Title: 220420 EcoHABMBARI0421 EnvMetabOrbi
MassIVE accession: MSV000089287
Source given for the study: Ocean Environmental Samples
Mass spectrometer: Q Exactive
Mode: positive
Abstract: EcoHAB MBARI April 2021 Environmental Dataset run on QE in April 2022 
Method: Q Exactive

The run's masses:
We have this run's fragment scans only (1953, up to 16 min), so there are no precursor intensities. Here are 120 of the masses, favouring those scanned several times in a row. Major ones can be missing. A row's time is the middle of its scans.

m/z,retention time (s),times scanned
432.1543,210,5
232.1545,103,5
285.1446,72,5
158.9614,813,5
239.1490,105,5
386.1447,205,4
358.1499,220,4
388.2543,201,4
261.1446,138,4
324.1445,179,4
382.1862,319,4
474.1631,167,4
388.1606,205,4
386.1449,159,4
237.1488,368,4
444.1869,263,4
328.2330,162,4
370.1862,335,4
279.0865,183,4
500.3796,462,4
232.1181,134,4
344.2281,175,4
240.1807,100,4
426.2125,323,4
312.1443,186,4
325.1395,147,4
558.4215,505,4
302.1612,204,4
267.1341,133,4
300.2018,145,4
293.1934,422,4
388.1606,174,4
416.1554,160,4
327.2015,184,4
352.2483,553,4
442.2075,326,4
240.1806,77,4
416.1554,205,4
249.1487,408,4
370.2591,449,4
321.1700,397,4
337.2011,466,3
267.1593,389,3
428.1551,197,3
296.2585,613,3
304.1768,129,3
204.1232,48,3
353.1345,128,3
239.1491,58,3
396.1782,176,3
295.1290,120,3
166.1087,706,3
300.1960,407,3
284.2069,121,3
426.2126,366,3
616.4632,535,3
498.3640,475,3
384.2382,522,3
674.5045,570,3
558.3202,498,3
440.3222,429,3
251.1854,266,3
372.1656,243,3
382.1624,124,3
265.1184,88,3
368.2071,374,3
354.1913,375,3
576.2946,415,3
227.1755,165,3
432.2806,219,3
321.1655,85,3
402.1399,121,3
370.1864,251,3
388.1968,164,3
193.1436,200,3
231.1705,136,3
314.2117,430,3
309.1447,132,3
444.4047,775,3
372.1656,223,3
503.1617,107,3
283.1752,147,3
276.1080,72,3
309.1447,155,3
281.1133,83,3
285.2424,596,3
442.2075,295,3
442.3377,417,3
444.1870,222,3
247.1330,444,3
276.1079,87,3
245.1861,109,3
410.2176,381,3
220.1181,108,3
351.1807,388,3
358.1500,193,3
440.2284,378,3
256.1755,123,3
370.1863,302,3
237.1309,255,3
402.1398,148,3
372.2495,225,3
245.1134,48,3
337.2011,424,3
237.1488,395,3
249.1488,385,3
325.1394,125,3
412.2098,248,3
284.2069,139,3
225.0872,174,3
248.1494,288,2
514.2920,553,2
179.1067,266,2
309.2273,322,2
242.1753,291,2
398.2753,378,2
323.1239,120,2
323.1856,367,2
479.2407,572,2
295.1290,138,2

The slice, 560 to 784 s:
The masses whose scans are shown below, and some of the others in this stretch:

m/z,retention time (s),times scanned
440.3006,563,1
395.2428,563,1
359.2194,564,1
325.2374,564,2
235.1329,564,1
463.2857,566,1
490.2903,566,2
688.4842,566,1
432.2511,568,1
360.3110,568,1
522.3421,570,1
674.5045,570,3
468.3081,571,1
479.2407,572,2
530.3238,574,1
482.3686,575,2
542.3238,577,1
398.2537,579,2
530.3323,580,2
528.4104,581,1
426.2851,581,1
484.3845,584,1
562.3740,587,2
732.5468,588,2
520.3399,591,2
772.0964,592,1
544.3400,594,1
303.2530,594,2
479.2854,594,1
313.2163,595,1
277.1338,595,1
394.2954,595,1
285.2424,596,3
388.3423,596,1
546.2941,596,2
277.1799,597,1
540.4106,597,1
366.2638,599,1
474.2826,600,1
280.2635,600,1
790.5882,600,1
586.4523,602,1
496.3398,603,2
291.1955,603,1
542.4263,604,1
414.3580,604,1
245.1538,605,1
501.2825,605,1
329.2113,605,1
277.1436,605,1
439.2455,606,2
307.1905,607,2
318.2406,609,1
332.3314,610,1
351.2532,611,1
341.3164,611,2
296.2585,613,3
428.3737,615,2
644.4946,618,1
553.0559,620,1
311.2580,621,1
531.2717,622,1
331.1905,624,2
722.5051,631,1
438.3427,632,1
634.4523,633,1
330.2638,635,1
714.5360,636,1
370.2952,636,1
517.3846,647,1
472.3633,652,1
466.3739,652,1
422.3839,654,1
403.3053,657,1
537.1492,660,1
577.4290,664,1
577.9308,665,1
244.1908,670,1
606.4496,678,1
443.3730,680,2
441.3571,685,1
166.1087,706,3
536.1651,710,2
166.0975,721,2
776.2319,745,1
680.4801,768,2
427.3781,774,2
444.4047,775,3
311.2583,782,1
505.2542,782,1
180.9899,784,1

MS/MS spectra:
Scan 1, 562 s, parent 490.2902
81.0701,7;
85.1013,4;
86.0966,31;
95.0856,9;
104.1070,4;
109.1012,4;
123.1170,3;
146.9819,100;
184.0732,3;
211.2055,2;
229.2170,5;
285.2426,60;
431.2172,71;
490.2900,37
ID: Tentatively the lipid LPC 14:0 (C22H46NO7P, [M+Na]+). Estimated probability 0.66.
Annotated peaks:
  490.2900 precursor
  431.2172 C19H37NaO7P+ (C3H9N lost)
  285.2426 C17H33O3+
  229.2170 C14H29O2+
  146.9819 C2H5NaO4P+
  109.1012 C8H13+
  104.1070 C5H14NO+
  95.0856 C7H11+
  86.0966 C5H12N+
  85.1013 C6H13+
  81.0701 C6H9+

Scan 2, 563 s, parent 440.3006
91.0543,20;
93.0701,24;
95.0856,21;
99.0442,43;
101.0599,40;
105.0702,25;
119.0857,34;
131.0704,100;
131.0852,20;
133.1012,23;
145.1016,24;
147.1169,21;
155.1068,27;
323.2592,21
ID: Likely formula C24H38O6 ([M+NH4]+, ion C24H42NO6+). Estimated probability 0.82.
Annotated peaks:
  323.2592 C20H35O3+
  155.1068 C9H15O2+
  147.1169 C11H15+
  145.1016 C11H13+
  133.1012 C10H13+
  131.0852 C10H11+
  131.0704 C6H11O3+
  119.0857 C9H11+
  105.0702 C8H9+
  101.0599 C5H9O2+
  99.0442 C5H7O2+
  95.0856 C7H11+
  93.0701 C7H9+
  91.0543 C7H7+

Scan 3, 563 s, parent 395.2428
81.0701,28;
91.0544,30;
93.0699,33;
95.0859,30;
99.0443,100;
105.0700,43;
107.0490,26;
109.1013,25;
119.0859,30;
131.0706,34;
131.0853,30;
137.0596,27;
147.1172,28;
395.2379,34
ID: Likely formula C22H34O6 ([M+H]+, ion C22H35O6+). Estimated probability 0.90.
Annotated peaks:
  147.1172 C11H15+
  137.0596 C8H9O2+
  131.0853 C10H11+
  131.0706 C6H11O3+
  119.0859 C9H11+
  109.1013 C8H13+
  107.0490 C7H7O+
  105.0700 C8H9+
  99.0443 C5H7O2+
  95.0859 C7H11+
  93.0699 C7H9+
  91.0544 C7H7+
  81.0701 C6H9+

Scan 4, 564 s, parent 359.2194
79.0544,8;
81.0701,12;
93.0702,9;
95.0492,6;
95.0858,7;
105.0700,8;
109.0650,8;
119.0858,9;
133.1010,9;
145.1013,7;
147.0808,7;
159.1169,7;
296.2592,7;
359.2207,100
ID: Tentative composition C20H32NaO4+. Estimated probability 0.69.
Annotated peaks:
  359.2207 precursor
  159.1169 C12H15+
  147.0808 C10H11O+
  145.1013 C11H13+
  133.1010 C10H13+
  119.0858 C9H11+
  109.0650 C7H9O+
  105.0700 C8H9+
  95.0858 C7H11+
  95.0492 C6H7O+
  93.0702 C7H9+
  81.0701 C6H9+
  79.0544 C6H7+

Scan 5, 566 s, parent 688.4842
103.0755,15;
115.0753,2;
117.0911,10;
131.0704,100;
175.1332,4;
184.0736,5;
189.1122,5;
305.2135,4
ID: Likely formula C33H66O13 ([M+NH4]+, ion C33H70NO13+). Estimated probability 0.71.
Annotated peaks:
  189.1122 C9H17O4+
  175.1332 C9H19O3+
  131.0704 C6H11O3+
  117.0911 C6H13O2+
  103.0755 C5H11O2+

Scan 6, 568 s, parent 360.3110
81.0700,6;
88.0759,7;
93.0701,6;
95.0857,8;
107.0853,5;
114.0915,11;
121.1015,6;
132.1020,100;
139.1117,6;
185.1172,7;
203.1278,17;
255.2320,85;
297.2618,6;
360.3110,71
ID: Tentatively 2-[bis(2-hydroxyethyl)amino]ethyl tetradecanoate, CCCCCCCCCCCCCC(=O)OCCN(CCO)CCO or a related isomer (C20H41NO4, [M+H]+). Estimated probability 0.66. Likely class: Fatty Acyls.
Annotated peaks:
  360.3110 precursor
  255.2320 C16H31O2+
  203.1278 C10H19O4+
  185.1172 C10H17O3+
  139.1117 C9H15O+
  132.1020 C6H14NO2+
  121.1015 C9H13+
  114.0915 C6H12NO+
  107.0853 C8H11+
  95.0857 C7H11+
  93.0701 C7H9+
  88.0759 C4H10NO+
  81.0700 C6H9+

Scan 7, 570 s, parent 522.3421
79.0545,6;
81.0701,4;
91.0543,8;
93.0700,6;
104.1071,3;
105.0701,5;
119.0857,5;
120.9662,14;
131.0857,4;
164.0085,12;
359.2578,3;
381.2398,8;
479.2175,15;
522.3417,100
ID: Tentative composition C29H48NO7+. This scan alone may not settle the call. Estimated probability 0.86.
Annotated peaks:
  522.3417 precursor
  359.2578 C23H35O3+
  131.0857 C10H11+
  119.0857 C9H11+
  105.0701 C8H9+
  104.1071 C5H14NO+
  93.0700 C7H9+
  91.0543 C7H7+
  81.0701 C6H9+
  79.0545 C6H7+

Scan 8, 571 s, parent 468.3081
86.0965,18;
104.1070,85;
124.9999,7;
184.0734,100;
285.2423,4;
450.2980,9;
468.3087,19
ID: Appears at about the same time as scan 1, and together they fit one molecule, C22H46NO7P, as [M+Na]+ there and [M+H]+ here. [M+H]+ of LPC 14:0, C22H46NO7P (rule-based lipid annotation). The spectrum gives chain length, not branching or attachment site.
Annotated peaks:
  468.3087 precursor
  450.2980 C22H45NO6P+ (H2O lost)
  184.0734 C5H15NO4P+
  124.9999 C2H6O4P+
  104.1070 C5H14NO+
  86.0965 C5H12N+

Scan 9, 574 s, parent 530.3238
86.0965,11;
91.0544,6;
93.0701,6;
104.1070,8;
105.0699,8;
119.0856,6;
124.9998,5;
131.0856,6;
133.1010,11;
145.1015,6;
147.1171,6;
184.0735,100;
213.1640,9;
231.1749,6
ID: Level 3: LPC 19:4 | C27H48NO7P | [M+H]+. Double-bond position and branching are not determined.
Annotated peaks:
  231.1749 C16H23O+
  213.1640 C16H21+
  184.0735 C5H15NO4P+
  147.1171 C11H15+
  145.1015 C11H13+
  133.1010 C10H13+
  131.0856 C10H11+
  124.9998 C2H6O4P+
  119.0856 C9H11+
  105.0699 C8H9+
  104.1070 C5H14NO+
  93.0701 C7H9+
  91.0544 C7H7+
  86.0965 C5H12N+

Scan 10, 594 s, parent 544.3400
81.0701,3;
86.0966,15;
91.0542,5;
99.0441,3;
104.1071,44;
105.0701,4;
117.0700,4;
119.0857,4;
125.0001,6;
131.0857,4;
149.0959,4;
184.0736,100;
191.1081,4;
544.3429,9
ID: lysophosphatidylcholine; LPC 20:4; C28H50NO7P; [M+H]+.
Annotated peaks:
  544.3429 precursor
  184.0736 C5H15NO4P+
  149.0959 C10H13O+
  131.0857 C10H11+
  125.0001 C2H6O4P+
  117.0700 C9H9+
  105.0701 C8H9+
  104.1071 C5H14NO+
  91.0542 C7H7+
  86.0966 C5H12N+

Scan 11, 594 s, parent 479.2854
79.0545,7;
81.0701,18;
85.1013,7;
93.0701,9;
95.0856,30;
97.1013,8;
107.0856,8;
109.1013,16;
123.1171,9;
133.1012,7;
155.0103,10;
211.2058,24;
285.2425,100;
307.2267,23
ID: Likely formula C23H42O10 ([M+H]+, ion C23H43O10+). Estimated probability 0.99.
Annotated peaks:
  285.2425 C17H33O3+
  211.2058 C14H27O+
  133.1012 C10H13+
  123.1171 C9H15+
  109.1013 C8H13+
  107.0856 C8H11+
  97.1013 C7H13+
  95.0856 C7H11+
  93.0701 C7H9+
  85.1013 C6H13+
  81.0701 C6H9+
  79.0545 C6H7+

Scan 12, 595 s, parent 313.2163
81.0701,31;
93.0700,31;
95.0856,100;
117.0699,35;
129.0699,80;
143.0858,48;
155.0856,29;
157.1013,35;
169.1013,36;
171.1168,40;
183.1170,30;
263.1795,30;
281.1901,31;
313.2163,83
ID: Composition C21H29O2+; not identified further. Estimated probability 1.00.
Annotated peaks:
  313.2163 precursor
  281.1901 C20H25O+ (CH4O lost)
  263.1795 C20H23+
  183.1170 C14H15+
  171.1168 C13H15+
  169.1013 C13H13+
  157.1013 C12H13+
  155.0856 C12H11+
  143.0858 C11H11+
  129.0699 C10H9+
  117.0699 C9H9+
  95.0856 C7H11+
  93.0700 C7H9+
  81.0701 C6H9+

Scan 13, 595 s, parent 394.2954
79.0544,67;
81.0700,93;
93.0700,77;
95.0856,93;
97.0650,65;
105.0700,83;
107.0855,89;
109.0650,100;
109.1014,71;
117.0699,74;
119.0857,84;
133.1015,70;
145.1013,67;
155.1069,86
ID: Likely formula C23H36O4 ([M+NH4]+, ion C23H40NO4+). Estimated probability 0.84.
Annotated peaks:
  155.1069 C9H15O2+
  145.1013 C11H13+
  133.1015 C10H13+
  119.0857 C9H11+
  117.0699 C9H9+
  109.1014 C8H13+
  109.0650 C7H9O+
  107.0855 C8H11+
  105.0700 C8H9+
  97.0650 C6H9O+
  95.0856 C7H11+
  93.0700 C7H9+
  81.0700 C6H9+
  79.0544 C6H7+

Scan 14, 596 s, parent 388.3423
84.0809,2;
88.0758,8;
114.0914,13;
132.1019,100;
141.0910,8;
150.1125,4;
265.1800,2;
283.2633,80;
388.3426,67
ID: Composition C22H46NO4+; not identified further. Estimated probability 1.00. Likely class: Fatty Acyls.
Annotated peaks:
  388.3426 precursor
  283.2633 C18H35O2+
  141.0910 C8H13O2+
  132.1019 C6H14NO2+
  114.0914 C6H12NO+
  88.0758 C4H10NO+

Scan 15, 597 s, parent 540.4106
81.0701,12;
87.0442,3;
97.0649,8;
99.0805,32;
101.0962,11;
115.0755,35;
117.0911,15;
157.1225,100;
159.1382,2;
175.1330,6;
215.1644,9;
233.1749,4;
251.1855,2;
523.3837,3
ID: Likely formula C27H54O9 ([M+NH4]+, ion C27H58NO9+). Estimated probability 0.97.
Chance of each structure for C27H54O9 [M+NH4]+:
  C=CCOCC(C)OCC(C)OCC(C)OCC(C)OCC(C)OCC(C)OCC(C)OCC(C)O (in silico), p=0.20
  something else, p=0.80
Annotated peaks:
  233.1749 C12H25O4+
  215.1644 C12H23O3+
  175.1330 C9H19O3+
  157.1225 C9H17O2+
  117.0911 C6H13O2+
  115.0755 C6H11O2+
  101.0962 C6H13O+
  99.0805 C6H11O+
  97.0649 C6H9O+
  81.0701 C6H9+

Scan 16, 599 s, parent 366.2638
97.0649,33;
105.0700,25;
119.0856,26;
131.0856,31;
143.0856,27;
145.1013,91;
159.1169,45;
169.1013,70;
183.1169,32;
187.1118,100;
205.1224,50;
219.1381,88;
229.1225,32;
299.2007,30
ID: Likely formula C21H32O4 ([M+NH4]+, ion C21H36NO4+). Estimated probability 0.97.
Annotated peaks:
  299.2007 C20H27O2+
  219.1381 C14H19O2+
  205.1224 C13H17O2+
  187.1118 C13H15O+
  183.1169 C14H15+
  169.1013 C13H13+
  159.1169 C12H15+
  145.1013 C11H13+
  143.0856 C11H11+
  131.0856 C10H11+
  119.0856 C9H11+
  105.0700 C8H9+
  97.0649 C6H9O+

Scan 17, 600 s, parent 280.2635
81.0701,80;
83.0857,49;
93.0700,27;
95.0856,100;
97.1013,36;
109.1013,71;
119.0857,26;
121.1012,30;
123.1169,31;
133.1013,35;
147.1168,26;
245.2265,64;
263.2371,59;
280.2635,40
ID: Composition C18H34NO+; not identified further. Estimated probability 0.99. Likely class: Fatty Acyls.
Annotated peaks:
  280.2635 precursor
  263.2371 C18H31O+ (NH3 lost)
  245.2265 C18H29+ (H2O + NH3 lost)
  147.1168 C11H15+
  133.1013 C10H13+
  123.1169 C9H15+
  121.1012 C9H13+
  119.0857 C9H11+
  109.1013 C8H13+
  97.1013 C7H13+
  95.0856 C7H11+
  93.0700 C7H9+
  83.0857 C6H11+
  81.0701 C6H9+

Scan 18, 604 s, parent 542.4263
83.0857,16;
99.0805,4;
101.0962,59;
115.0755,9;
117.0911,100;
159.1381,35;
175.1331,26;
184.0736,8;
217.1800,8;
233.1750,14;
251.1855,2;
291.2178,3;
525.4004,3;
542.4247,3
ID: Likely formula C27H56O9 ([M+NH4]+, ion C27H60NO9+). Estimated probability 0.96.
Chance of each structure for C27H56O9 [M+NH4]+:
  CCCOC(C)COC(C)COC(C)COC(C)COC(C)COC(C)COC(C)COC(C)CO, p=0.17
  CC(O)COC(C)COC(C)COC(C)COC(C)COC(C)COC(C)COC(C)COC(C)C (in silico), p=0.10
  something else, p=0.73
Annotated peaks:
  542.4247 precursor
  233.1750 C12H25O4+
  217.1800 C12H25O3+
  175.1331 C9H19O3+
  159.1381 C9H19O2+
  117.0911 C6H13O2+
  115.0755 C6H11O2+
  101.0962 C6H13O+
  83.0857 C6H11+

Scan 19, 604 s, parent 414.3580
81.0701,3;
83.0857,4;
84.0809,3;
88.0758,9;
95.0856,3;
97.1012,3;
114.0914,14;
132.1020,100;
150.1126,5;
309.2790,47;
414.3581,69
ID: Composition C24H48NO4+; not identified further. Estimated probability 1.00. Likely class: Fatty Acyls.
Annotated peaks:
  414.3581 precursor
  309.2790 C20H37O2+
  150.1126 C6H16NO3+
  132.1020 C6H14NO2+
  114.0914 C6H12NO+
  88.0758 C4H10NO+
  83.0857 C6H11+

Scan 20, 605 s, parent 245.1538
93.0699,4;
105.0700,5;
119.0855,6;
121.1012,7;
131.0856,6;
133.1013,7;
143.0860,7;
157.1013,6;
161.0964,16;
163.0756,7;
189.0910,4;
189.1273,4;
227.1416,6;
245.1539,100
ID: Composition C16H21O2+; not identified further. Possibly formed in the source. Estimated probability 1.00.
Annotated peaks:
  245.1539 precursor
  189.1273 C13H17O+ (C3H4O lost)
  189.0910 C12H13O2+ (C4H8 lost)
  163.0756 C10H11O2+ (C6H10 lost)
  161.0964 C11H13O+ (C5H8O lost)
  157.1013 C12H13+ (C4H8O2 lost)
  143.0860 C11H11+
  133.1013 C10H13+
  131.0856 C10H11+
  121.1012 C9H13+
  119.0855 C9H11+
  105.0700 C8H9+
  93.0699 C7H9+

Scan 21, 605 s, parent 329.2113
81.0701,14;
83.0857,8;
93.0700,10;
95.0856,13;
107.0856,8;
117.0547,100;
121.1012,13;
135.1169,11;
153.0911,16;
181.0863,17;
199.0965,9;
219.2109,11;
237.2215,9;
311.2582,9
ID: Composition C21H29O3+; not identified further. Estimated probability 1.00.
Annotated peaks:
  181.0863 C10H13O3+
  153.0911 C9H13O2+
  135.1169 C10H15+
  121.1012 C9H13+
  117.0547 C5H9O3+
  107.0856 C8H11+
  95.0856 C7H11+
  93.0700 C7H9+
  83.0857 C6H11+
  81.0701 C6H9+

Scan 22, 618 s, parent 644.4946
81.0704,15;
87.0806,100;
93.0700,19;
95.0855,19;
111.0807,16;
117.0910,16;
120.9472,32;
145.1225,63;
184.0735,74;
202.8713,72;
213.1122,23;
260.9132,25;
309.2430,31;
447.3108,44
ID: By mass alone: 145.1225 C8H17O2+, 117.0910 C6H13O2+, 111.0807 C7H11O+, 95.0855 C7H11+, 93.0700 C7H9+, 87.0806 C5H11O+, 81.0704 C6H9+.

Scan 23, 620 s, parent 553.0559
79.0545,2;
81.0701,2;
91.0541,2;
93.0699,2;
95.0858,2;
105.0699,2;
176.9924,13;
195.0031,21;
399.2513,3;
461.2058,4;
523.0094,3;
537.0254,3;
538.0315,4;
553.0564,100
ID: By mass alone: 105.0699 C8H9+, 95.0858 C7H11+, 93.0699 C7H9+, 91.0541 C7H7+, 81.0701 C6H9+, 79.0545 C6H7+.

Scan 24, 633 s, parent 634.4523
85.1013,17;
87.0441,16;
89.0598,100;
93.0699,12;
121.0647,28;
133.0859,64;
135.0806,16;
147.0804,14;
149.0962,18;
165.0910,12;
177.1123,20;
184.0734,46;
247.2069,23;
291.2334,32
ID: By mass alone: 149.0962 C10H13O+, 135.0806 C9H11O+, 133.0859 C6H13O3+, 121.0647 C8H9O+, 93.0699 C7H9+, 89.0598 C4H9O2+, 87.0441 C4H7O2+, 85.1013 C6H13+. Often a marker: 133.0859 (polyethylene glycol unit), 89.0598 (polyethylene glycol unit); isomers are possible.

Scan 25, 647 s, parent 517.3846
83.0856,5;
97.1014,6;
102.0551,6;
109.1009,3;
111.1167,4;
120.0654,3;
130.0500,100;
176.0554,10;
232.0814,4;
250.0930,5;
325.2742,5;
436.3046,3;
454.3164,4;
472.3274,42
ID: Tentative composition C27H53N2O7+. Estimated probability 0.58. Likely class: Carboxylic acids and derivatives.
Annotated peaks:
  472.3274 C25H46NO7+ (C2H7N lost)
  325.2742 C20H37O3+
  250.0930 C9H16NO7+
  176.0554 C6H10NO5+
  130.0500 C5H8NO3+
  102.0551 C4H8NO2+
  97.1014 C7H13+
  83.0856 C6H11+

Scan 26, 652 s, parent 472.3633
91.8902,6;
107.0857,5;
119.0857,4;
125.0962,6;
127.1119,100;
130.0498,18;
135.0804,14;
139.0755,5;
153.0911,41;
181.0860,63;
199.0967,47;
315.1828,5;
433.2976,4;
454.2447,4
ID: Likely formula C26H46O6 ([M+NH4]+, ion C26H50NO6+). Estimated probability 0.73.
Annotated peaks:
  199.0967 C10H15O4+
  181.0860 C10H13O3+
  153.0911 C9H13O2+
  139.0755 C8H11O2+
  135.0804 C9H11O+
  127.1119 C8H15O+
  125.0962 C8H13O+
  119.0857 C9H11+
  107.0857 C8H11+

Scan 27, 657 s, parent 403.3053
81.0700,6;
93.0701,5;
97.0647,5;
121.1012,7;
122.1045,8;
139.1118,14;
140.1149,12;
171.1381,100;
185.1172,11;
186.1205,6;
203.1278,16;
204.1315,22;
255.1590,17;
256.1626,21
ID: By mass alone: 171.1381 C10H19O2+, 139.1118 C9H15O+, 121.1012 C9H13+, 93.0701 C7H9+, 81.0700 C6H9+. Formula candidates: C22H43O6+, score 0.26.

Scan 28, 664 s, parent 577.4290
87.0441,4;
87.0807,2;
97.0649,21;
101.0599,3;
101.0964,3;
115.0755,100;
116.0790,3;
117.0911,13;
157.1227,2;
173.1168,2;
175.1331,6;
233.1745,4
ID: By mass alone: 117.0911 C6H13O2+, 115.0755 C6H11O2+, 97.0649 C6H9O+. Formula candidates: C35H61O4S+, score 0.36.

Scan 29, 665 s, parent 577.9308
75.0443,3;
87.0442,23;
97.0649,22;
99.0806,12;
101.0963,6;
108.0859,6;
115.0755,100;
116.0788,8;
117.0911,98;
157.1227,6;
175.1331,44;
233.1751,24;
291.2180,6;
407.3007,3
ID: By mass alone: 157.1227 C9H17O2+, 117.0911 C6H13O2+, 115.0755 C6H11O2+, 101.0963 C6H13O+, 99.0806 C6H11O+, 97.0649 C6H9O+, 87.0442 C4H7O2+.

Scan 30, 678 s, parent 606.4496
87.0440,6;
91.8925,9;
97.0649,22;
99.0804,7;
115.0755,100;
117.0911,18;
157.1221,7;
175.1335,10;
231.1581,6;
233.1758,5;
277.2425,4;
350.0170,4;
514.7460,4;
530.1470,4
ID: By mass alone: 157.1221 C9H17O2+, 117.0911 C6H13O2+, 115.0755 C6H11O2+, 99.0804 C6H11O+, 97.0649 C6H9O+, 87.0440 C4H7O2+.

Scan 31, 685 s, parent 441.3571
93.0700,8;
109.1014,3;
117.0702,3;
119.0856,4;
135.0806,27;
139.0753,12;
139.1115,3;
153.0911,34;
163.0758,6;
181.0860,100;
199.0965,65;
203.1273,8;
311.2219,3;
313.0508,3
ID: Likely formula C26H48O5 ([M+H]+, ion C26H49O5+). Estimated probability 0.88.
Annotated peaks:
  203.1273 C10H19O4+
  199.0965 C10H15O4+
  181.0860 C10H13O3+
  163.0758 C10H11O2+
  153.0911 C9H13O2+
  139.0753 C8H11O2+
  135.0806 C9H11O+
  119.0856 C9H11+
  93.0700 C7H9+

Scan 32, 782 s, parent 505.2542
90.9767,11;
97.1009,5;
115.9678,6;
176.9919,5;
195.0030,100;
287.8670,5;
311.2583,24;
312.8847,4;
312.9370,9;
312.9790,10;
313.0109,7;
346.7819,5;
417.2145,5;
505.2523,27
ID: Likely formula C22H43O9P ([M+Na]+, ion C22H43NaO9P+). Estimated probability 0.92. Likely class: Glycerophospholipids. This scan alone may not settle the call.
Annotated peaks:
  505.2523 precursor
  311.2583 C19H35O3+
  195.0030 C3H9NaO6P+
  176.9919 C3H7NaO5P+
  97.1009 C7H13+

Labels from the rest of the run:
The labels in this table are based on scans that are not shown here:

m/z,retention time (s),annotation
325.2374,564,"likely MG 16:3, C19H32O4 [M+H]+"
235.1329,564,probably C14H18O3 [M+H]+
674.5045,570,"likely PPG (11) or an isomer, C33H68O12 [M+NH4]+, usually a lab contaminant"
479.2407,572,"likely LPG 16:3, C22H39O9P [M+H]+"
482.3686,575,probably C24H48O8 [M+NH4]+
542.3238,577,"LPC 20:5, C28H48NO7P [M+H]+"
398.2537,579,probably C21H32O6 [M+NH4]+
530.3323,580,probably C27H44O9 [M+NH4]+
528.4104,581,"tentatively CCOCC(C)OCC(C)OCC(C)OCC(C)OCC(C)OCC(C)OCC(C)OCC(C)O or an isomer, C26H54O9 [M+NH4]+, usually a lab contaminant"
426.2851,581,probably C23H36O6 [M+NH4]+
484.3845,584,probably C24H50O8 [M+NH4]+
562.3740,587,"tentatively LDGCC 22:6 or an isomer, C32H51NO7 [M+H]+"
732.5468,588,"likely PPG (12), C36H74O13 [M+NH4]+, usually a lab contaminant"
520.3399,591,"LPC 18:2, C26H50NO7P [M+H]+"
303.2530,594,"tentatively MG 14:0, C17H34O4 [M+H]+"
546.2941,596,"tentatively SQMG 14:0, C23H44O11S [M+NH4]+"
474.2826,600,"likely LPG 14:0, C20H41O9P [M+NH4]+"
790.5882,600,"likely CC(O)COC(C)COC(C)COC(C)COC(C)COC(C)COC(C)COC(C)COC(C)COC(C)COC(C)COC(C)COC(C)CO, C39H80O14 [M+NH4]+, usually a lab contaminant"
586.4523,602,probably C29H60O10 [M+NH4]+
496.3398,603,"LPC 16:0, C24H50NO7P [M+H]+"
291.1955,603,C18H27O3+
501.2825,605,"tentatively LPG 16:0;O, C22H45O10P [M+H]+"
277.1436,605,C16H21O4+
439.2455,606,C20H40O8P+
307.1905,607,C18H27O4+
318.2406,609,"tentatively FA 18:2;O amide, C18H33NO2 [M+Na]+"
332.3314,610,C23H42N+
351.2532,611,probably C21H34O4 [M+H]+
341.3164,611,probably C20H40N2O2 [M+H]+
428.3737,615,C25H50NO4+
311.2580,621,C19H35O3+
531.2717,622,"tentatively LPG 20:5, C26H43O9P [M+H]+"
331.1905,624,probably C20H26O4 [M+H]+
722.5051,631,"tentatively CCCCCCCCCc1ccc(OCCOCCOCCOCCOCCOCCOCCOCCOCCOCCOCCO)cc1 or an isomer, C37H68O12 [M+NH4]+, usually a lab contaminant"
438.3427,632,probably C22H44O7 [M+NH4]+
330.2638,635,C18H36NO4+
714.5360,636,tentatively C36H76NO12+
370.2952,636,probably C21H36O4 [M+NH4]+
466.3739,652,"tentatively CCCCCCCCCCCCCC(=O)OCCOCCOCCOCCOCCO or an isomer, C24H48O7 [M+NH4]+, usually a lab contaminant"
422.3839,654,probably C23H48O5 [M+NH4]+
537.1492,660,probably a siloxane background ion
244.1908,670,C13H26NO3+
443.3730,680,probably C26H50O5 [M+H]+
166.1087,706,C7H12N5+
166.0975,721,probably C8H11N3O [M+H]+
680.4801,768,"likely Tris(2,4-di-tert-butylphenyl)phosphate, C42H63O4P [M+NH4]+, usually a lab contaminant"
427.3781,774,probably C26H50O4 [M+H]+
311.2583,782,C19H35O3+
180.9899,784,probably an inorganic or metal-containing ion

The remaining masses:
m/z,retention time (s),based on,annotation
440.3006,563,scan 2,probably C24H38O6 [M+NH4]+
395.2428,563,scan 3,probably C22H34O6 [M+H]+
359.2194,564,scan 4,tentatively C20H32NaO4+
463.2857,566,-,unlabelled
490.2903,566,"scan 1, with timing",probably [M+Na]+ of the molecule that gives 468.3081 (LPC 14:0)
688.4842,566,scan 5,probably C33H66O13 [M+NH4]+
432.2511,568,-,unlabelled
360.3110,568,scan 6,"tentatively 2-[bis(2-hydroxyethyl)amino]ethyl tetradecanoate or an isomer, C20H41NO4 [M+H]+, usually a lab contaminant"
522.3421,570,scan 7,tentatively C29H48NO7+
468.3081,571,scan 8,"LPC 14:0, C22H46NO7P [M+H]+"
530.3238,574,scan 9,"LPC 19:4, C27H48NO7P [M+H]+"
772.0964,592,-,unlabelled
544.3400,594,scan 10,"LPC 20:4, C28H50NO7P [M+H]+"
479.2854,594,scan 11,probably C23H42O10 [M+H]+
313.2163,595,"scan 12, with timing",probably [M+H-2H2O]+ of the molecule that gives 366.2638 (C21H32O4)
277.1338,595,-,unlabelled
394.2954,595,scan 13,probably C23H36O4 [M+NH4]+
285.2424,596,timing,probably [M+H-H2O]+ of the molecule that gives 303.2530 (tentatively MG 14:0)
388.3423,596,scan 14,C22H46NO4+
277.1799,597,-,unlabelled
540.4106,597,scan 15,probably C27H54O9 [M+NH4]+
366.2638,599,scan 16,probably C21H32O4 [M+NH4]+
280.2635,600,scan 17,C18H34NO+
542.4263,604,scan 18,probably C27H56O9 [M+NH4]+
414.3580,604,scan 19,C24H48NO4+
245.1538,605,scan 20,C16H21O2+
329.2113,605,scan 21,C21H29O3+
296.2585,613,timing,probably [M+H]+ of the molecule that gives 318.2406 (tentatively FA 18:2;O amide)
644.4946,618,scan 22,unlabelled
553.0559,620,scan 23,unlabelled
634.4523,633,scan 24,unlabelled
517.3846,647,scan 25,tentatively C27H53N2O7+
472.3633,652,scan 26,probably C26H46O6 [M+NH4]+
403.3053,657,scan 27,unlabelled
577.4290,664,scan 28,unlabelled
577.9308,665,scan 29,unlabelled
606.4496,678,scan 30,unlabelled
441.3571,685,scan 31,probably C26H48O5 [M+H]+
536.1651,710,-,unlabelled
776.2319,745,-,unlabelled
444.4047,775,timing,probably [M+NH4]+ of the molecule that gives 427.3781 (C26H50O4)
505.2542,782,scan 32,probably C22H43O9P [M+Na]+

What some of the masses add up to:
- At 571 s, 2 masses probably come from one molecule, LPC 14:0 (C22H46NO7P): 468.3081 [M+H]+ and 490.2903 [M+Na]+.
- At 594 s, 2 masses probably come from one molecule, tentatively MG 14:0 (C17H34O4): 303.2530 [M+H]+ and 285.2424 [M+H-H2O]+.
- At 599 s, 2 masses probably come from one molecule, C21H32O4: 366.2638 [M+NH4]+ and 313.2163 [M+H-2H2O]+.
- At 609 s, 2 masses probably come from one molecule, tentatively FA 18:2;O amide (C18H33NO2): 318.2406 [M+Na]+ and 296.2585 [M+H]+.
- At 774 s, 2 masses probably come from one molecule, C26H50O4: 427.3781 [M+H]+ and 444.4047 [M+NH4]+.